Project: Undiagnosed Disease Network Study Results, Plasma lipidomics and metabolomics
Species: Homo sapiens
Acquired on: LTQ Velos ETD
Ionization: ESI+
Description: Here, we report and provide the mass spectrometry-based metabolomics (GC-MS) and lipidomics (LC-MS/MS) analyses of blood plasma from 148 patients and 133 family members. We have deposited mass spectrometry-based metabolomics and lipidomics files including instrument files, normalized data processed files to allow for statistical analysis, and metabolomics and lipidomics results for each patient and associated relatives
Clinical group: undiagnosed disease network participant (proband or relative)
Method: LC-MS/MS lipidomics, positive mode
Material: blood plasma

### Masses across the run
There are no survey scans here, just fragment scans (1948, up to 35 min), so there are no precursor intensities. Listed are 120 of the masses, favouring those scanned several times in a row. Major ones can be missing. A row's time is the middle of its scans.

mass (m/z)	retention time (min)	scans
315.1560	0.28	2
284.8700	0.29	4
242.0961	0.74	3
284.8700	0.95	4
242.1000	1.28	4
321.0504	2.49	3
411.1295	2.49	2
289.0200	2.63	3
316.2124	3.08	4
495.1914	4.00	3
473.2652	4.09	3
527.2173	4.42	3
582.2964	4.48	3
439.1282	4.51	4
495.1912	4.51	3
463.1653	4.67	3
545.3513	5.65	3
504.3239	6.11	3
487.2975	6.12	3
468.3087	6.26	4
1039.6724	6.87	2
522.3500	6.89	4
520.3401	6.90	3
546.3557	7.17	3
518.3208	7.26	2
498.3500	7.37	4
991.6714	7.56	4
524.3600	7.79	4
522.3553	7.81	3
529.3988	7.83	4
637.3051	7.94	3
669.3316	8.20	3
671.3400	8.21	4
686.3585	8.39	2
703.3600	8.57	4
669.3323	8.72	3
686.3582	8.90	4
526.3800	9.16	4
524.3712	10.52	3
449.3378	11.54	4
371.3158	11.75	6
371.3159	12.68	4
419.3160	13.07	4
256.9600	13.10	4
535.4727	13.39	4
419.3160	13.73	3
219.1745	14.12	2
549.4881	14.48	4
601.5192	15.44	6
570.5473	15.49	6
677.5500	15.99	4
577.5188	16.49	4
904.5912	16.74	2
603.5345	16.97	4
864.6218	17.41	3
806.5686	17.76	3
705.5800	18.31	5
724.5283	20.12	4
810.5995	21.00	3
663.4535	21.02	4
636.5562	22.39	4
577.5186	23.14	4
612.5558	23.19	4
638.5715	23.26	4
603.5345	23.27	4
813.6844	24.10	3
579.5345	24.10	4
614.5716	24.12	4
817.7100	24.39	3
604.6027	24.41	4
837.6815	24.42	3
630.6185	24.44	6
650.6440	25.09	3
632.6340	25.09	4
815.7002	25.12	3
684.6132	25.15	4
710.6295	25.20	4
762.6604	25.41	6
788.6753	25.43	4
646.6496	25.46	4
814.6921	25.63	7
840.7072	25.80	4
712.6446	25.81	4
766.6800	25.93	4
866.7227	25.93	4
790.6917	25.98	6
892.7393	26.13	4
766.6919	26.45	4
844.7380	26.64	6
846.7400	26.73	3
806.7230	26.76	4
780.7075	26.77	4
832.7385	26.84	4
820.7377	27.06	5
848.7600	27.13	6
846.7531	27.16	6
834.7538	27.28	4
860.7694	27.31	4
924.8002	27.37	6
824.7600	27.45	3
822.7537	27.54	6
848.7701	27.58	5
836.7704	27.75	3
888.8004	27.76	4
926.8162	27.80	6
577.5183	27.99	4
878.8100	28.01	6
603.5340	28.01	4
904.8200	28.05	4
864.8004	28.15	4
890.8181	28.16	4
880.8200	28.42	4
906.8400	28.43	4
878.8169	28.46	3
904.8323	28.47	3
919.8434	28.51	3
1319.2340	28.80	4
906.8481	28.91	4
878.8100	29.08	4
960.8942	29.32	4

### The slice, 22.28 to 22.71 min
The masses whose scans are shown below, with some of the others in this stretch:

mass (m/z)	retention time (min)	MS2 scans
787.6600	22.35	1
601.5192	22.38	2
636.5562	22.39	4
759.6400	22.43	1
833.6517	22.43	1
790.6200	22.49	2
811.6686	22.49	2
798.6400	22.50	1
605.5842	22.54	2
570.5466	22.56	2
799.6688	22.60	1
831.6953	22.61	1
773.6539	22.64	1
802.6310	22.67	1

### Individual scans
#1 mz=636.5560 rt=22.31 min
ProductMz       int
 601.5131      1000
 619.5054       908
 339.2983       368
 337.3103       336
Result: Best ion formula, uncertain: C39H74NO5+.

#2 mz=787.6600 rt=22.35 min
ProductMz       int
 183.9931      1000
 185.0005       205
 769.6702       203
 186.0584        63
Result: Best ion formula, uncertain: C45H90N2O6P+. The selected precursor is its M+2 isotope peak. (p = 0.61)

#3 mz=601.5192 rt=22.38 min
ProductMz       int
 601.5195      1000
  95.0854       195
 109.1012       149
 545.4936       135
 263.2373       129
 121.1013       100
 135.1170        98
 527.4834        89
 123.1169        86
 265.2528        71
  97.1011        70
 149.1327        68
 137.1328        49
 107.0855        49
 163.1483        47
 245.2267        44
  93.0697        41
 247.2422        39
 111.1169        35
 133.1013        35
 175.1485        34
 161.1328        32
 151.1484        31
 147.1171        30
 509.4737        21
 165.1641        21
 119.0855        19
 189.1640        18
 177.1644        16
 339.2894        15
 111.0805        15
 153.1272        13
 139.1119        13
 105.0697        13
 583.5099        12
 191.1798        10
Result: Best ion formula, uncertain: C39H69O4+. (p = 0.85).
Peaks:
- 93.0697 = C7H9+
- 95.0854 = C7H11+
- 97.1011 = C7H13+
- 105.0697 = C8H9+
- 107.0855 = C8H11+
- 109.1012 = C8H13+
- 111.0805 = C7H11O+
- 111.1169 = C8H15+
- 119.0855 = C9H11+
- 121.1013 = C9H13+
- 123.1169 = C9H15+
- 133.1013 = C10H13+
- 135.1170 = C10H15+
- 137.1328 = C10H17+
- 139.1119 = C9H15O+
- 147.1171 = C11H15+
- 149.1327 = C11H17+
- 151.1484 = C11H19+
- 153.1272 = C10H17O+
- 161.1328 = C12H17+
- 163.1483 = C12H19+
- 165.1641 = C12H21+
- 175.1485 = C13H19+
- 177.1644 = C13H21+
- 189.1640 = C14H21+
- 191.1798 = C14H23+
- 245.2267 = C18H29+
- 247.2422 = C18H31+
- 263.2373 = C18H31O+
- 265.2528 = C18H33O+
- 339.2894 = C21H39O3+
- 509.4737 = C36H61O+ (loss of C3H8O3)
- 527.4834 = C36H63O2+ (loss of C3H6O2)
- 545.4936 = C36H65O3+ (loss of C3H4O)
- 583.5099 = C39H67O3+ (loss of H2O)
- 601.5195 = C39H69O4+ (precursor)

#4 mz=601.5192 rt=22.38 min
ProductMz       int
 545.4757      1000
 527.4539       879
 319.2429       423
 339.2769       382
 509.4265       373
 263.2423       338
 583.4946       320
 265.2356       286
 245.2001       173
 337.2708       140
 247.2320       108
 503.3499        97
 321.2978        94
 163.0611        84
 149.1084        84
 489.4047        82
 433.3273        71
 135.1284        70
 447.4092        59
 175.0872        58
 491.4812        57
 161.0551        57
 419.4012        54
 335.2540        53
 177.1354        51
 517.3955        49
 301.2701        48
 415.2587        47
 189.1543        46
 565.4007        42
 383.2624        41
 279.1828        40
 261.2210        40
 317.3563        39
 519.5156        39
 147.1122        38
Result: Best ion formula, uncertain: C39H69O4+. Some main peaks are unassigned, so the spectrum may be mixed.

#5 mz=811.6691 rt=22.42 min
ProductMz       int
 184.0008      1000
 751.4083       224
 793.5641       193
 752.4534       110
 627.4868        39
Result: Probably SM 42:3;O2, C47H91N2O6P, as [M+H]+. This scan alone may not settle the call. (p = 0.74).
Peaks:
- 184.0008 = C3H7NO6P+

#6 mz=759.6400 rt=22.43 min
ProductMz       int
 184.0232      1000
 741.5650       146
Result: Best ion formula, uncertain: C43H88N2O6P+. This scan alone may not settle the call.

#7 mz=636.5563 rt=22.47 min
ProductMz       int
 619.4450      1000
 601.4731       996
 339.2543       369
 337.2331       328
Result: The ion is C39H74NO5+. This scan alone may not settle the call. Some main peaks are unassigned, so the spectrum may be mixed.

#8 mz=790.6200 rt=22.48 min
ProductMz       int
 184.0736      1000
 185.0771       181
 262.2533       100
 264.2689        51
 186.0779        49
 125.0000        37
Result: A weak lead: PC 36:1, C44H86NO8P, [M+H]+. The selected precursor is its M+2 isotope peak. (p = 0.52)

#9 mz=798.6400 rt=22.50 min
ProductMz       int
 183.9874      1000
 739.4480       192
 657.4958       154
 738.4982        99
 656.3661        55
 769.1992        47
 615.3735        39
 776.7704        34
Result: Best ion formula, uncertain: C46H89NO7P+. This scan alone may not settle the call.

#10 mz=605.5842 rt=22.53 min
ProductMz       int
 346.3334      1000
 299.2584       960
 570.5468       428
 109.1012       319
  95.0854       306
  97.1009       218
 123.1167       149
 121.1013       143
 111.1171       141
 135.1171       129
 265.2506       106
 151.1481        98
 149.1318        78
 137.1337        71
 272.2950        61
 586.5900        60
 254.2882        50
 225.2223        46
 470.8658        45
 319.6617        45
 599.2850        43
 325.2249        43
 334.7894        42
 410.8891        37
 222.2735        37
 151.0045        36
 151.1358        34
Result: Neutral losses: H2O + NH3 to 570.5468. By mass alone: 151.1481 C11H19+, 149.1318 C11H17+, 135.1171 C10H15+, 123.1167 C9H15+, 121.1013 C9H13+, 111.1171 C8H15+, 109.1012 C8H13+, 97.1009 C7H13+, 95.0854 C7H11+. No formula scored well. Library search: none.

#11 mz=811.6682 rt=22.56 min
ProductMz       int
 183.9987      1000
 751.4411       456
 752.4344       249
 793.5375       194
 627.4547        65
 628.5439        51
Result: Best ion formula, uncertain: C47H92N2O6P+. This scan alone may not settle the call.

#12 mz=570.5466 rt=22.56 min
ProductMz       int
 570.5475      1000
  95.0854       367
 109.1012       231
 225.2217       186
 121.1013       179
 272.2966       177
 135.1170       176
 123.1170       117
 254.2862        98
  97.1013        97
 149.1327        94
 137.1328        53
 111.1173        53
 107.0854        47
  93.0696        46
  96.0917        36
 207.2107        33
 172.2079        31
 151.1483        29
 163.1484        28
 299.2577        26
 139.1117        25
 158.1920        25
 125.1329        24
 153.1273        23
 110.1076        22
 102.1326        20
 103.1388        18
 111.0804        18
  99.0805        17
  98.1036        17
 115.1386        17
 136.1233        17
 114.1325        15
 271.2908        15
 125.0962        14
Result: Candidate ion formulas, none certain: C35H72NO4+, score 0.55. If C35H72NO4+: assigned product ions: 299.2577 C18H35O3+, 225.2217 C15H29O+, 207.2107 C15H27+, 163.1484 C12H19+, 153.1273 C10H17O+, 151.1483 C11H19+, 149.1327 C11H17+, 139.1117 C9H15O+, 137.1328 C10H17+, 135.1170 C10H15+, 125.1329 C9H17+, 123.1170 C9H15+, 121.1013 C9H13+, 111.1173 C8H15+, 111.0804 C7H11O+, 109.1012 C8H13+, 107.0854 C8H11+, 99.0805 C6H11O+, 97.1013 C7H13+, 95.0854 C7H11+, 93.0696 C7H9+. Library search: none.

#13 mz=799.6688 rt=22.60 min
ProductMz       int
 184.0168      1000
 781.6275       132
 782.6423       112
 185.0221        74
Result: Probably SM 41:2;O2, C46H91N2O6P, as [M+H]+. This scan alone may not settle the call. (p = 0.90).
Peaks:
- 184.0168 = C7H7NO3P+
- 782.6423 = C46H89NO6P+ (loss of NH3)

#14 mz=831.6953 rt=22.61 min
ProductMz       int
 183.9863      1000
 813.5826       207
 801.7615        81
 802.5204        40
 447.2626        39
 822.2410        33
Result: Best ion formula, uncertain: C47H96N2O7P+. This scan alone may not settle the call.

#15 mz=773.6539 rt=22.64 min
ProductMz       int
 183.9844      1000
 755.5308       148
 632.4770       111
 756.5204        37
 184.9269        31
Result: Best ion formula, uncertain: C44H90N2O6P+. This scan alone may not settle the call. Some main peaks are unassigned, so the spectrum may be mixed.

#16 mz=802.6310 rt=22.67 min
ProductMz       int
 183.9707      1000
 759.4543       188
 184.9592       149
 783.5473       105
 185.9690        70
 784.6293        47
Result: Best ion formula, uncertain: C45H89NO8P+. This scan alone may not settle the call. Some main peaks are unassigned, so the spectrum may be mixed.

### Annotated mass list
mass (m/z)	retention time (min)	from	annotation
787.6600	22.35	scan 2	perhaps an isotope peak of C45H90N2O6P+
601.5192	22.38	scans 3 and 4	tentatively C39H69O4+
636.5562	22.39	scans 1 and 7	tentatively C39H74NO5+
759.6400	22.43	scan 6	tentatively C43H88N2O6P+
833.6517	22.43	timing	probably [M+Na]+ of the molecule that gives 811.6686 (likely SM 42:3;O2)
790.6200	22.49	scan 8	perhaps an isotope peak of C44H87NO8P+
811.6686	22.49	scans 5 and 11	likely SM 42:3;O2, C47H91N2O6P [M+H]+
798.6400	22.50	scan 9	tentatively C46H89NO7P+
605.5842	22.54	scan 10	unknown
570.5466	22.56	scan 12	unknown
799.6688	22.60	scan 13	likely SM 41:2;O2, C46H91N2O6P [M+H]+
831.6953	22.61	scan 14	tentatively C47H96N2O7P+
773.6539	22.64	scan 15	tentatively C44H90N2O6P+ (the spectrum may be mixed)
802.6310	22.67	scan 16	tentatively C45H89NO8P+ (the spectrum may be mixed)

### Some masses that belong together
- At 22.49 min, 2 masses probably come from one molecule, likely SM 42:3;O2 (C47H91N2O6P): 811.6686 [M+H]+ and 833.6517 [M+Na]+.